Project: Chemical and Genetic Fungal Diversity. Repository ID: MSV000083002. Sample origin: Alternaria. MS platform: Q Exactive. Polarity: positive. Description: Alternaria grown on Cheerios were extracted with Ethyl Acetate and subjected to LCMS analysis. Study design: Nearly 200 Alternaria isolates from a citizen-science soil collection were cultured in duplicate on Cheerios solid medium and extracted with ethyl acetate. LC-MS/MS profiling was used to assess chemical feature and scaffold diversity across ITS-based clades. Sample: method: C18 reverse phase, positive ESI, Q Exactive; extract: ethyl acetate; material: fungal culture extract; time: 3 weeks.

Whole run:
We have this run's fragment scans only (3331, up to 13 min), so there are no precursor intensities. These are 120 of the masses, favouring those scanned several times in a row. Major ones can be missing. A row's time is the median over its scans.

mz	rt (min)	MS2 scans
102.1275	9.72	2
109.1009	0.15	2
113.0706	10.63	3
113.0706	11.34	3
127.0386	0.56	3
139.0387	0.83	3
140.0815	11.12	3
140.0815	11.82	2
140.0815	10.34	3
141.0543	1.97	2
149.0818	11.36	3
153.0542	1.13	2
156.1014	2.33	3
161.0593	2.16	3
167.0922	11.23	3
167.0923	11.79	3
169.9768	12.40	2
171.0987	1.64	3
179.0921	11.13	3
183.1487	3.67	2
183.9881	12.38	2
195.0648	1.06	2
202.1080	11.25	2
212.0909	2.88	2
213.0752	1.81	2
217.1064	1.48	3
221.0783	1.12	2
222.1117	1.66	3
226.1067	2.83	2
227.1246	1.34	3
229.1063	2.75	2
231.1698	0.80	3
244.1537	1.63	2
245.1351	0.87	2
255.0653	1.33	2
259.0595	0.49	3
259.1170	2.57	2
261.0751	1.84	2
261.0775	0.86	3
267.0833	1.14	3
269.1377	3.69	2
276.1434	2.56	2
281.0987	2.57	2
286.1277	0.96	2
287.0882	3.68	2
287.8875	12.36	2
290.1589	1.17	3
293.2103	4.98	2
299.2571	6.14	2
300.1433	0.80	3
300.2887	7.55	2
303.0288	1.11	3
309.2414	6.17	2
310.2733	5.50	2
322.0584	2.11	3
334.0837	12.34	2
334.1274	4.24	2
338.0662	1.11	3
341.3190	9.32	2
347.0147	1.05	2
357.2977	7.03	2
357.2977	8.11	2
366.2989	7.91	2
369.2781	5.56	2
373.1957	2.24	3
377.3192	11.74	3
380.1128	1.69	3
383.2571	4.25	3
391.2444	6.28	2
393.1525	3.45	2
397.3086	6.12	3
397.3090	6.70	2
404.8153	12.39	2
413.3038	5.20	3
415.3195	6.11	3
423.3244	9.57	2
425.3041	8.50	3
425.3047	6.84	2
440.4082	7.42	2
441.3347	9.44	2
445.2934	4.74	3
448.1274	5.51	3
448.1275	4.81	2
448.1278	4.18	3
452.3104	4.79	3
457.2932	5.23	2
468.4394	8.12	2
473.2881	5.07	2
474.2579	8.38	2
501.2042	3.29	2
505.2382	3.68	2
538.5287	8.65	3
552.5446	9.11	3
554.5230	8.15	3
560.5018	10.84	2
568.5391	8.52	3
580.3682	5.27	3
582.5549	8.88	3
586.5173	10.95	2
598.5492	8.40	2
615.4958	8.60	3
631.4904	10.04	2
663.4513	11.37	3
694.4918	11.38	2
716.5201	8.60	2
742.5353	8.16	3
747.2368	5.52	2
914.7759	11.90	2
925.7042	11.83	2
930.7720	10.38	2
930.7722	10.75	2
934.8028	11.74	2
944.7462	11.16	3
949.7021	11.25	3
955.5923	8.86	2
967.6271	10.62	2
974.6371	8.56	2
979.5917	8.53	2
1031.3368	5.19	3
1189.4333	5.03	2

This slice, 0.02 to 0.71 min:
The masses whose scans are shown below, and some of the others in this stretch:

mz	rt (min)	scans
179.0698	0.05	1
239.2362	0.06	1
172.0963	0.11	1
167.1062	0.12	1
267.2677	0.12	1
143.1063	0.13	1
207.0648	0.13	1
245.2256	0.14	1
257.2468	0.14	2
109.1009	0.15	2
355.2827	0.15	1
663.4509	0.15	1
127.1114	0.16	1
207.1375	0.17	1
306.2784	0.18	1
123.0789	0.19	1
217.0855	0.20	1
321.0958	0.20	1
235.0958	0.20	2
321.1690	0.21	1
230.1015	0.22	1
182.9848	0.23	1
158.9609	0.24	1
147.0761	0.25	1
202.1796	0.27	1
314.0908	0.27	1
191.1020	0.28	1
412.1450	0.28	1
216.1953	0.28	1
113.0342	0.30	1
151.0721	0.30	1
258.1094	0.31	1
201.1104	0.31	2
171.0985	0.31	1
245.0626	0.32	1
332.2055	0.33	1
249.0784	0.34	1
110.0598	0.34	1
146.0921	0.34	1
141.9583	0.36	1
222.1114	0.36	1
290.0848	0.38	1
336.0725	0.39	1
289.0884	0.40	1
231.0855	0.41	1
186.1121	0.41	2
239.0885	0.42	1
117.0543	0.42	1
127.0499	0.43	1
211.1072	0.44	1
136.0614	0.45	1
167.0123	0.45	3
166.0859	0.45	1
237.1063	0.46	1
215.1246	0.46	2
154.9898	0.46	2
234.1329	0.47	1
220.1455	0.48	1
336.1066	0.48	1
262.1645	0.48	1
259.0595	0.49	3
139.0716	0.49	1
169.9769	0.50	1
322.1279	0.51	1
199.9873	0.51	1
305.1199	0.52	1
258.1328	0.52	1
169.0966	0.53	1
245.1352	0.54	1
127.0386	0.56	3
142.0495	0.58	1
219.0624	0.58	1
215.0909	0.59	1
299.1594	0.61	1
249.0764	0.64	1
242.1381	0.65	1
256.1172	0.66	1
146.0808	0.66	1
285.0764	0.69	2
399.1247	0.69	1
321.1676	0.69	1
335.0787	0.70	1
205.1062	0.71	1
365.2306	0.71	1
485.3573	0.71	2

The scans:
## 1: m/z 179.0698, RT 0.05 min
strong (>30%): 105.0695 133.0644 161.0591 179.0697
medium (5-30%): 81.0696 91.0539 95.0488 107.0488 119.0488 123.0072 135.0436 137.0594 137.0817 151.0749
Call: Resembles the [M+H]+ spectrum of 2-(hydroxymethyl)benzoic acid (O=C(O)c1ccccc1CO, m/z 153.0546); the precursor differs by +C2H2. Formula C10H10O3, [M+H]+. The link is tentative.
Peak assignments:
- 81.0696 C6H9+ loss of C4H2O3
- 91.0539 C7H7+ loss of C3H4O3
- 95.0488 C6H7O+ loss of C4H4O2
- 105.0695 C8H9+ loss of C2H2O3
- 107.0488 C7H7O+ loss of C3H4O2
- 119.0488 C8H7O+ loss of C2H4O2
- 133.0644 C9H9O+ loss of CH2O2
- 135.0436 C8H7O2+ loss of C2H4O
- 137.0594 C8H9O2+ loss of C2H2O
- 151.0749 C9H11O2+ loss of CO
- 161.0591 C10H9O2+ loss of H2O
- 179.0697 C10H11O3+ (precursor)

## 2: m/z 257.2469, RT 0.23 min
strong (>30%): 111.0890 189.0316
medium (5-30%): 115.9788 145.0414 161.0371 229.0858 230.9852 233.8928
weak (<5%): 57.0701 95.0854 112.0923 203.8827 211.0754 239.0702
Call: Tentative composition C16H33O2+. Some main peaks are unassigned, so the spectrum may be mixed.

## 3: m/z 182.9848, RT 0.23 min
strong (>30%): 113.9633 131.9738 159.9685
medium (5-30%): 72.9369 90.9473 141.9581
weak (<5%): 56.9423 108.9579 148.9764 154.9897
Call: Reads as inorganic or metal-containing ion. Confidence 0.80.

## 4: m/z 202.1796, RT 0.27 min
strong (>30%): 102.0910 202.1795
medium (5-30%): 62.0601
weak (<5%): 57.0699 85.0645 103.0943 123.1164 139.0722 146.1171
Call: Neutral formula C11H23NO2 ([M+H]+); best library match 4-Hydroxy-1-(2-hydroxyethyl)-2,2,6,6-tetramethylpiperidine, SMILES CC1(C)CC(O)CC(C)(C)N1CCO. No standard was run, so an isomer is possible.
Peak assignments:
- 62.0601 C2H8NO+ loss of C9H16O
- 85.0645 C5H9O+ loss of C6H15NO
- 102.0910 C5H12NO+ loss of C6H12O
- 123.1164 C9H15+
- 146.1171 C7H16NO2+ loss of C4H8
- 202.1795 C11H24NO2+ (precursor)

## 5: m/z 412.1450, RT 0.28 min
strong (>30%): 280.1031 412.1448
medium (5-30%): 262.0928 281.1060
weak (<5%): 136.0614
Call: Likely formula C16H21N5O8 ([M+H]+, ion C16H22N5O8+). Confidence 0.95.
Peak assignments:
- 136.0614 C5H6N5+
- 262.0928 C11H12N5O3+ loss of C5H10O5
- 280.1031 C11H14N5O4+ loss of C5H8O4
- 412.1448 C16H22N5O8+ (precursor)
Chance of each structure for C16H21N5O8 [M+H]+:
- O=C(O)CCCC(Nc1ncnc2c1ncn2C1OC(CO)C(O)C1O)C(=O)O (in silico), p=16%
- CC1(C(=O)[O-])Nc2c3ncn(C4OC(CO)C(O)C4O)c3nc[n+]2C(C)(O)C1O, p=8%
- none of these, p=76%

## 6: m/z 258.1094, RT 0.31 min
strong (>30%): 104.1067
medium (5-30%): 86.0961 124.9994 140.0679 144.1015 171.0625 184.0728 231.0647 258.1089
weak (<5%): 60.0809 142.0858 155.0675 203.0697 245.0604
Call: Ion formula C8H21NO6P+; adduct and structure open. Confidence 1.00.
Peak assignments:
- 86.0961 C5H12N+ loss of C3H9O6P
- 104.1067 C5H14NO+ loss of C3H7O5P
- 124.9994 C2H6O4P+ loss of C6H15NO2
- 144.1015 C7H14NO2+
- 184.0728 C5H15NO4P+ loss of C3H6O2
- 258.1089 C8H21NO6P+ (precursor)

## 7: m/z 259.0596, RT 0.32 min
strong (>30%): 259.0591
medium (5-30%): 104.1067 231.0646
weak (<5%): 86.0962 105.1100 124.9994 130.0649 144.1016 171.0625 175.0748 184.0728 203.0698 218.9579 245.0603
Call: Ion formula C14H11O5+; adduct and structure open. This scan alone may not settle the call.

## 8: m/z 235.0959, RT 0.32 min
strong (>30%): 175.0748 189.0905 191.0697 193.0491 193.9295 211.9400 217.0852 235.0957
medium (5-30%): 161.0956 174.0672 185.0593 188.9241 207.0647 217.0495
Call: Likely formula C13H14O4 ([M+H]+, ion C13H15O4+). Confidence 0.86.
Peak assignments:
- 161.0956 C11H13O+ loss of C2H2O3
- 174.0672 C11H10O2+•
- 175.0748 C11H11O2+ loss of C2H4O2
- 185.0593 C12H9O2+
- 189.0905 C12H13O2+ loss of CH2O2
- 191.0697 C11H11O3+ loss of C2H4O
- 193.0491 C10H9O4+ loss of C3H6
- 207.0647 C11H11O4+ loss of C2H4
- 217.0852 C13H13O3+ loss of H2O
- 235.0957 C13H15O4+ (precursor)

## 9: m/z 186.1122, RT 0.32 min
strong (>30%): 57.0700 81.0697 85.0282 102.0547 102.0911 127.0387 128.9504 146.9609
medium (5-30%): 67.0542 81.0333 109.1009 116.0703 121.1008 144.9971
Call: Likely formula C9H15NO3 ([M+H]+, ion C9H16NO3+). Confidence 0.79.
Peak assignments:
- 57.0700 C4H9+ loss of C5H7NO3
- 67.0542 C5H7+ loss of C4H9NO3
- 81.0333 C5H5O+ loss of C4H11NO2
- 81.0697 C6H9+ loss of C3H7NO3
- 85.0282 C4H5O2+ loss of C5H11NO
- 102.0547 C4H8NO2+ loss of C5H8O
- 102.0911 C5H12NO+ loss of C4H4O2
- 109.1009 C8H13+ loss of CH3NO3
- 116.0703 C5H10NO2+ loss of C4H6O
- 127.0387 C6H7O3+ loss of C3H9N
Chance of each structure for C9H15NO3 [M+H]+:
- CC(=O)CC(=O)NC(=O)CC(C)C (in silico), p=7%
- 2-methyl-N-(3-oxobutanoyl)butanamide, CCC(C)C(=O)NC(=O)CC(C)=O, p=6%
- N-(3-oxobutanoyl)pentanamide, CCCCC(=O)NC(=O)CC(C)=O, p=4%
- none of these, p=83%

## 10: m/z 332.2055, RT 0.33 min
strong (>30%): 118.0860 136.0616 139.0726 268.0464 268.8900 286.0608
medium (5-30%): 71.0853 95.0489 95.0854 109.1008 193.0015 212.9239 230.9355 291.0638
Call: Tentative composition C16H30NO6+. This scan alone may not settle the call.

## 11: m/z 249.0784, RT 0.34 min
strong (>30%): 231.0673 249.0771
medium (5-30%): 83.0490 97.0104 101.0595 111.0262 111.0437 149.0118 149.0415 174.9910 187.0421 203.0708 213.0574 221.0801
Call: Tentative composition C10H17O5S+. Confidence 0.63.
Peak assignments:
- 83.0490 C5H7O+ loss of C5H10O4S
- 97.0104 C5H5S+ loss of C5H12O5
- 101.0595 C5H9O2+ loss of C5H8O3S
- 111.0262 C6H7S+ loss of C4H10O5
- 111.0437 C6H7O2+ loss of C4H10O3S
- 149.0415 C9H9S+
- 187.0421 C8H11O3S+ loss of C2H6O2
- 213.0574 C10H13O3S+ loss of 2 H2O
- 231.0673 C10H15O4S+ loss of H2O
- 249.0771 C10H17O5S+ (precursor)

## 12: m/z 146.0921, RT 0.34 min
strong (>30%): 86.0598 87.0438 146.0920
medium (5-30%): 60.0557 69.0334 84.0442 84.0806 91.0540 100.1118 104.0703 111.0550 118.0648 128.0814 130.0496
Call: Likely formula C5H11N3O2 ([M+H]+, ion C5H12N3O2+). Confidence 0.92.
Peak assignments:
- 69.0334 C4H5O+ loss of CH7N3O
- 84.0442 C4H6NO+ loss of CH6N2O
- 86.0598 C4H8NO+ loss of CH4N2O
- 87.0438 C4H7O2+ loss of CH5N3
- 104.0703 C4H10NO2+ loss of CH2N2
- 111.0550 C5H7N2O+ loss of H2O + NH3
- 128.0814 C5H10N3O+ loss of H2O
- 146.0920 C5H12N3O2+ (precursor)
Chance of each structure for C5H11N3O2 [M+H]+:
- 4-guanidinobutanoic acid, NC(N)=NCCCC(=O)O, p=27%
- none of these, p=73%

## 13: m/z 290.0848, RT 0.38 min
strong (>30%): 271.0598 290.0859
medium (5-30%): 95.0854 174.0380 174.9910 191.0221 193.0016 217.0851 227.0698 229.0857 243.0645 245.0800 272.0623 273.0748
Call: Reads as metal adduct ion. Confidence 0.65.

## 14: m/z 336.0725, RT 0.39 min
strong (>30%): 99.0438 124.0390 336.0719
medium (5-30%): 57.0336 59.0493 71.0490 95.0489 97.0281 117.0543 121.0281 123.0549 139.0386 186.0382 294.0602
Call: Tentatively 5'-Deoxy-5'-(methylsulfinyl)adenosine, C[S+]([O-])CC1OC(n2cnc3c(N)ncnc32)C(O)C1O (C11H15N5O4S, [M+Na]+). Confidence 0.64. Class: 5'-deoxyribonucleosides. This ion alone may not settle the call.
Peak assignments:
- 57.0336 C3H5O+
- 59.0493 C3H7O+
- 71.0490 C4H7O+
- 95.0489 C6H7O+
- 97.0281 C5H5O2+
- 99.0438 C5H7O2+
- 117.0543 C5H9O3+
- 121.0281 C7H5O2+
- 123.0549 C6H7N2O+
- 124.0390 C6H6NO2+
- 139.0386 C7H7O3+ loss of C4H8N5NaOS
- 186.0382 C6H5N5NaO+ loss of C5H10O3S
- 336.0719 C11H15N5NaO4S+ (precursor)

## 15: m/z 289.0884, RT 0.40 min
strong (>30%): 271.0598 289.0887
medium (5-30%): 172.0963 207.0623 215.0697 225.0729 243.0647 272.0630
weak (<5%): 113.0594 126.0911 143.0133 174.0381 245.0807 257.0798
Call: Small ions: 113.0594 C6H9O2+.

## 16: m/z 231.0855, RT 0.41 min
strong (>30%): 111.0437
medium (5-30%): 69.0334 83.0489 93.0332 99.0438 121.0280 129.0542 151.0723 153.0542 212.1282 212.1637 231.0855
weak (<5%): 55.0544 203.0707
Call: Likely formula C10H14O6 ([M+H]+, ion C10H15O6+). Confidence 0.73.
Peak assignments:
- 55.0544 C4H7+ loss of C6H8O6
- 69.0334 C4H5O+ loss of C6H10O5
- 83.0489 C5H7O+ loss of C5H8O5
- 93.0332 C6H5O+ loss of C4H10O5
- 99.0438 C5H7O2+ loss of C5H8O4
- 111.0437 C6H7O2+ loss of C4H8O4
- 121.0280 C7H5O2+
- 129.0542 C6H9O3+ loss of C4H6O3
- 153.0542 C8H9O3+ loss of C2H6O3
- 231.0855 C10H15O6+ (precursor)
Chance of each structure for C10H14O6 [M+H]+:
- CC(=O)OC1COC2C(OC(C)=O)COC12, p=26%
- CC(=O)OCC1OC(O)C=CC1OC(C)=O, p=7%
- CC(=O)OC1CC2OCC(O2)C1OC(C)=O, p=7%
- CC(=O)OC1CC(OC(C)=O)C2OCC1O2, p=6%
- CC(=O)OC1COC2COC1C2OC(C)=O, p=3%
- none of these, p=51%

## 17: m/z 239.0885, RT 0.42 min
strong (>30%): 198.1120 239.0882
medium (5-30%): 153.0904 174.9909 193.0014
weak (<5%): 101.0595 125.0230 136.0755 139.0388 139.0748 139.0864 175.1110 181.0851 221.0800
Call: Tentative composition C10H16NaO5+. This ion alone may not settle the call.

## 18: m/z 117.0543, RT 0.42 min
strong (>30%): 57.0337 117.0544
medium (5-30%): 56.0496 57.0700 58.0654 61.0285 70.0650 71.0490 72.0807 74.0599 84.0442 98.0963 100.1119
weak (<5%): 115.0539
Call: Likely formula C5H8O3 ([M+H]+, ion C5H9O3+). Confidence 0.84.
Peak assignments:
- 57.0337 C3H5O+ loss of C2H4O2
- 61.0285 C2H5O2+ loss of C3H4O
- 71.0490 C4H7O+ loss of CH2O2
- 117.0544 C5H9O3+ (precursor)

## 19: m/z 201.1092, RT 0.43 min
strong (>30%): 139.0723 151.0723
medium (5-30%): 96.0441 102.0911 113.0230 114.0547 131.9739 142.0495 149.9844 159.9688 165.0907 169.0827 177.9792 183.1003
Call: Likely formula C6H12N6O2 ([M+H]+, ion C6H13N6O2+). This scan alone may not settle the call. Confidence 0.76.
Chance of each structure for C6H12N6O2 [M+H]+:
- COCNc1nc(N)nc(NCO)n1, p=17%
- none of these, p=83%

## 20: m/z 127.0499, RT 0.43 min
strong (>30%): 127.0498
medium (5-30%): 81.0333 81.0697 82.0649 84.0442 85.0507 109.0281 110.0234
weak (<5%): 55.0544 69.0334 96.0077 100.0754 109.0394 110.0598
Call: Likely formula C5H6N2O2 ([M+H]+, ion C5H7N2O2+).

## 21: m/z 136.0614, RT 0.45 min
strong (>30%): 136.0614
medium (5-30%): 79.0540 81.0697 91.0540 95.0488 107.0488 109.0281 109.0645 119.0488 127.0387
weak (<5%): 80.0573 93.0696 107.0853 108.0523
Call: Tentative composition C5H6N5+.

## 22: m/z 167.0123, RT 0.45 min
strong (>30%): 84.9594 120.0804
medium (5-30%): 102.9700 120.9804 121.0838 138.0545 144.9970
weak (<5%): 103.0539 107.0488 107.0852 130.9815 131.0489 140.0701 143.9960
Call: Likely calcium adduct ion: CaC5H7N2O2+. This scan alone may not settle the call. Confidence 0.84.

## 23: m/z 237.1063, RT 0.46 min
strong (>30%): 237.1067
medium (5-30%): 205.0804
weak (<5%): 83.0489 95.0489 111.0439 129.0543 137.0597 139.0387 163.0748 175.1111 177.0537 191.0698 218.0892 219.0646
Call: Mass differences fit CH4O to 205.0804. Small ions: 129.0543 C6H9O3+, 95.0489 C6H7O+, 83.0489 C5H7O+.

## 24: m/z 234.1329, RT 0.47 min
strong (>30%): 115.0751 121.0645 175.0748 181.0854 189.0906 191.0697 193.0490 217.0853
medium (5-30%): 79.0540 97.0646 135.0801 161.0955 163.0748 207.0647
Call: Likely formula C10H16O5 ([M+NH4]+, ion C10H20NO5+). Confidence 0.98.
Peak assignments:
- 79.0540 C6H7+
- 97.0646 C6H9O+ loss of C4H11NO4
- 115.0751 C6H11O2+ loss of C4H9NO3
- 121.0645 C8H9O+
- 135.0801 C9H11O+
- 163.0748 C10H11O2+
- 181.0854 C10H13O3+ loss of 2 H2O + NH3

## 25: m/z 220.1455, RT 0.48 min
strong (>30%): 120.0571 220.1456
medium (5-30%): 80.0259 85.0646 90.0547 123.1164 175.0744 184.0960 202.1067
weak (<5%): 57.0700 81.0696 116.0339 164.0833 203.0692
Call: Likely formula C11H22ClNO ([M+H]+, ion C11H23ClNO+). Confidence 0.77.
Peak assignments:
- 57.0700 C4H9+ loss of C7H14ClNO
- 80.0259 C2H7ClN+ loss of C9H16O
- 85.0646 C5H9O+ loss of C6H14ClN
- 120.0571 C5H11ClN+ loss of C6H12O
- 123.1164 C9H15+
- 164.0833 C7H15ClNO+ loss of C4H8
- 220.1456 C11H23ClNO+ (precursor)
Chance of each structure for C11H22ClNO [M+H]+:
- CC1(C)CC(O)CC(C)(C)N1CCCl (in silico), p=18%
- none of these, p=82%

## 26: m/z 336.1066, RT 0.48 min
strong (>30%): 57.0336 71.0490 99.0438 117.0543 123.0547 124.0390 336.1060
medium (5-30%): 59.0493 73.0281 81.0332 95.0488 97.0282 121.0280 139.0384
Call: Ion formula C16H18NO7+; adduct and structure open. Confidence 0.93.
Peak assignments:
- 57.0336 C3H5O+
- 59.0493 C3H7O+
- 71.0490 C4H7O+
- 73.0281 C3H5O2+
- 81.0332 C5H5O+
- 95.0488 C6H7O+
- 97.0282 C5H5O2+
- 99.0438 C5H7O2+
- 117.0543 C5H9O3+
- 121.0280 C7H5O2+
- 124.0390 C6H6NO2+
- 139.0384 C7H7O3+ loss of C9H11NO4
- 336.1060 C16H18NO7+ (precursor)

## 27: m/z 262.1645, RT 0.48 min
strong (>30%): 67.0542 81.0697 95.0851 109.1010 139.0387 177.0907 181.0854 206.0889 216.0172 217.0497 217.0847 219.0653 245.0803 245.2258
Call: Tentative composition C12H24NO5+. This scan alone may not settle the call. Confidence 0.74.
Peak assignments:
- 67.0542 C5H7+ loss of C7H17NO5
- 81.0697 C6H9+ loss of C6H15NO5
- 95.0851 C7H11+ loss of C5H13NO5
- 109.1010 C8H13+ loss of C4H11NO5
- 139.0387 C7H7O3+
- 177.0907 C11H13O2+
- 181.0854 C10H13O3+

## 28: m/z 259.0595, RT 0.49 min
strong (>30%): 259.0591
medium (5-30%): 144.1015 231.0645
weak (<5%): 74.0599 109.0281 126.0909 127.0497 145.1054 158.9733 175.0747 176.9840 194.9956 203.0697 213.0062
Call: Ion formula C14H11O5+; adduct and structure open. This scan alone may not settle the call.

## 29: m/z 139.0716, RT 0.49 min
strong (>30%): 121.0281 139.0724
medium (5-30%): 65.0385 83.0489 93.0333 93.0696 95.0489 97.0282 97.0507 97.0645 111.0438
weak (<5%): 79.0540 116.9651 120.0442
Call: Tentative composition C4H7N6+. This scan alone may not settle the call.

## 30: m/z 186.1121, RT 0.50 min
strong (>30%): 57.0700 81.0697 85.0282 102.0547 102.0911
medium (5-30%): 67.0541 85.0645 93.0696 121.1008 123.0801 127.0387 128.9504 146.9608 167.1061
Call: Likely formula C9H15NO3 ([M+H]+, ion C9H16NO3+). Confidence 0.83.
Peak assignments:
- 57.0700 C4H9+ loss of C5H7NO3
- 67.0541 C5H7+ loss of C4H9NO3
- 81.0697 C6H9+ loss of C3H7NO3
- 85.0282 C4H5O2+ loss of C5H11NO
- 85.0645 C5H9O+ loss of C4H7NO2
- 93.0696 C7H9+ loss of C2H7NO3
- 102.0547 C4H8NO2+ loss of C5H8O
- 102.0911 C5H12NO+ loss of C4H4O2
- 123.0801 C8H11O+ loss of CH5NO2
- 127.0387 C6H7O3+ loss of C3H9N
Chance of each structure for C9H15NO3 [M+H]+:
- CC(=O)CC(=O)NC(=O)CC(C)C (in silico), p=7%
- 2-methyl-N-(3-oxobutanoyl)butanamide, CCC(C)C(=O)NC(=O)CC(C)=O, p=6%
- N-(3-oxobutanoyl)pentanamide, CCCCC(=O)NC(=O)CC(C)=O, p=4%
- none of these, p=83%

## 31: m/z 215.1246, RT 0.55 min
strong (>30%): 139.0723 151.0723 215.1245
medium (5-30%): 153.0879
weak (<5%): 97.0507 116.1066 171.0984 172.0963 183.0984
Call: Tentatively 2-N,4-N-bis(methoxymethyl)-1,3,5-triazine-2,4,6-triamine, COCNc1nc(N)nc(NCOC)n1 (C7H14N6O2, [M+H]+). Confidence 0.66.
Chance of each structure for C7H14N6O2 [M+H]+:
- 2-N,4-N-bis(methoxymethyl)-1,3,5-triazine-2,4,6-triamine, COCNc1nc(N)nc(NCOC)n1, p=66%
- 2-N,2-N-bis(methoxymethyl)-1,3,5-triazine-2,4,6-triamine, COCN(COC)c1nc(N)nc(N)n1, p=10%
- none of these, p=24%

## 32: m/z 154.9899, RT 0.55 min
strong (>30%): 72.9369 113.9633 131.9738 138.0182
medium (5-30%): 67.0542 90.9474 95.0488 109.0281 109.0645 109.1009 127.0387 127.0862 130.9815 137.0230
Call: Likely iron adduct ion: FeC4H7N2O+. Confidence 0.92.

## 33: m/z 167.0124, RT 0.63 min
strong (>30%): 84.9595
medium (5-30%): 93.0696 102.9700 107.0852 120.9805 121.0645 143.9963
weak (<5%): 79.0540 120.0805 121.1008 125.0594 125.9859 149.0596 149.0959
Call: Reads as inorganic or metal-containing ion. Confidence 0.80.

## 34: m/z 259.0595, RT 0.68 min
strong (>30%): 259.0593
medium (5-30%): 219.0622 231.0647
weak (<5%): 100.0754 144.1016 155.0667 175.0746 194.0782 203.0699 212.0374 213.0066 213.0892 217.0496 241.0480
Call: Ion formula C14H11O5+; adduct and structure open. This scan alone may not settle the call.

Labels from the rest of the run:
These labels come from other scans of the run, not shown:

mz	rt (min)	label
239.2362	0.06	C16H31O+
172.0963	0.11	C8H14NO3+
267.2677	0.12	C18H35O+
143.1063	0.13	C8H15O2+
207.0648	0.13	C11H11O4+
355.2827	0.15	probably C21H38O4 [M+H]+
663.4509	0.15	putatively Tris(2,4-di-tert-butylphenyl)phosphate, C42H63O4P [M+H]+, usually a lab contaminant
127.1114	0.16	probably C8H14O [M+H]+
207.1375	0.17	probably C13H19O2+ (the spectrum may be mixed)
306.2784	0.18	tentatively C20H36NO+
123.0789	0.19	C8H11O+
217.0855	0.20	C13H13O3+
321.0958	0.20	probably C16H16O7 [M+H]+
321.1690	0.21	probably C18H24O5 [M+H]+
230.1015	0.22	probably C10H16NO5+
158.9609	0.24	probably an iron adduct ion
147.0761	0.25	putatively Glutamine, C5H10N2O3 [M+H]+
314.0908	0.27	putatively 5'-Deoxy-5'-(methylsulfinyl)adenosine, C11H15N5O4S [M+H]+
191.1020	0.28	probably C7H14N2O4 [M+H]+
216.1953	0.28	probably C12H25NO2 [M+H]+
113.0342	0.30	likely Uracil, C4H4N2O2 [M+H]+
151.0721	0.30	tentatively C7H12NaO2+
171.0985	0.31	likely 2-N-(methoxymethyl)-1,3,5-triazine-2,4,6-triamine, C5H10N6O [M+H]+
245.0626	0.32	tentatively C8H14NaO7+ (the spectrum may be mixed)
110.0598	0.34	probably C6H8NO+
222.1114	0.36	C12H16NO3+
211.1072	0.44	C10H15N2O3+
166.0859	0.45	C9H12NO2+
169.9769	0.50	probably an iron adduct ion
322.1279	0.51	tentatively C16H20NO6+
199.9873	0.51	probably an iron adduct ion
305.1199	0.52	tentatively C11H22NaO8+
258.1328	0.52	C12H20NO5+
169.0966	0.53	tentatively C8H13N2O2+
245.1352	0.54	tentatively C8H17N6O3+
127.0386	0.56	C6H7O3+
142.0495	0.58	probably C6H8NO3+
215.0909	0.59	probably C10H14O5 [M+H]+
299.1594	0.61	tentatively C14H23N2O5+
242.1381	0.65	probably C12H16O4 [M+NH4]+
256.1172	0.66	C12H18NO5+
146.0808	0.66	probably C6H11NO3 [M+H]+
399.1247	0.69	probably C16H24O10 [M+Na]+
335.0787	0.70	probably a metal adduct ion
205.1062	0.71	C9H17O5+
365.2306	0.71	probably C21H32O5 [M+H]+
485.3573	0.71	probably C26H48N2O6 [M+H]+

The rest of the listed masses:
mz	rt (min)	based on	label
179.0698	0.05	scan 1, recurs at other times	probably C10H10O3 [M+H]+ (perhaps background, or a peak's tail)
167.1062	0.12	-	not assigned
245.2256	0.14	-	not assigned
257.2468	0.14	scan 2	tentatively C16H33O2+ (the spectrum may be mixed)
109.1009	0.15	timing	probably [M+H-H2O]+ of the molecule that gives 127.1114 (C8H14O)
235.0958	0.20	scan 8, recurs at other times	probably C13H14O4 [M+H]+ (perhaps background, or a peak's tail)
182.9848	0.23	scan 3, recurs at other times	probably an inorganic or metal-containing ion (perhaps background, or a peak's tail)
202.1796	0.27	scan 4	putatively 4-Hydroxy-1-(2-hydroxyethyl)-2,2,6,6-tetramethylpiperidine, C11H23NO2 [M+H]+, usually a lab contaminant
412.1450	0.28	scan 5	probably C16H21N5O8 [M+H]+
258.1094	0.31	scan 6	C8H21NO6P+
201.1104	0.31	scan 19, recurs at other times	probably C6H12N6O2 [M+H]+ (perhaps background, or a peak's tail)
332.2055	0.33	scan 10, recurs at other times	tentatively C16H30NO6+ (perhaps background, or a peak's tail)
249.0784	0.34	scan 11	tentatively C10H17O5S+
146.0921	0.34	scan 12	probably C5H11N3O2 [M+H]+
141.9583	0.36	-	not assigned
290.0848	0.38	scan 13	probably a metal adduct ion
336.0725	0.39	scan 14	tentatively 5'-Deoxy-5'-(methylsulfinyl)adenosine, C11H15N5O4S [M+Na]+
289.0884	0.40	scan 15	not assigned
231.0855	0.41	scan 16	probably C10H14O6 [M+H]+
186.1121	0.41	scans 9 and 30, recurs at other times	probably C9H15NO3 [M+H]+ (perhaps background, or a peak's tail)
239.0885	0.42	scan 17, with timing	probably [M+Na]+ of the molecule that gives 234.1329 (C10H16O5)
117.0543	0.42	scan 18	probably C5H8O3 [M+H]+
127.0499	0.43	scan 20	probably C5H6N2O2 [M+H]+
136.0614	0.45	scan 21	tentatively C5H6N5+
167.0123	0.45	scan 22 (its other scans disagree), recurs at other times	probably a calcium adduct ion (perhaps background, or a peak's tail)
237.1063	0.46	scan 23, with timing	probably [M+Na]+ of the molecule that gives 215.1246 (C7H14N6O2), usually a lab contaminant
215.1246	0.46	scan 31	tentatively 2-N,4-N-bis(methoxymethyl)-1,3,5-triazine-2,4,6-triamine, C7H14N6O2 [M+H]+, usually a lab contaminant
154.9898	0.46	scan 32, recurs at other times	probably an iron adduct ion (perhaps background, or a peak's tail)
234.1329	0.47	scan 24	probably C10H16O5 [M+NH4]+
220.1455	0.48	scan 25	probably C11H22ClNO [M+H]+
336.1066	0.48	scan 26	C16H18NO7+
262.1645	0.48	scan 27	tentatively C12H24NO5+
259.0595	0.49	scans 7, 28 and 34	probably C14H11O5+
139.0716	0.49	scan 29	tentatively C4H7N6+
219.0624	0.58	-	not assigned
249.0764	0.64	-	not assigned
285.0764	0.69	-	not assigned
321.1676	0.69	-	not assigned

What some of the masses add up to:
- At 0.16 min, 2 masses probably come from one molecule, C8H14O: 127.1114 [M+H]+ and 109.1009 [M+H-H2O]+.
- At 0.46 min, 2 masses probably come from one molecule, tentatively 2-N,4-N-bis(methoxymethyl)-1,3,5-triazine-2,4,6-triamine (C7H14N6O2), usually a lab contaminant: 215.1246 [M+H]+ and 237.1063 [M+Na]+.
- At 0.47 min, 2 masses probably come from one molecule, C10H16O5: 234.1329 [M+NH4]+ and 239.0885 [M+Na]+.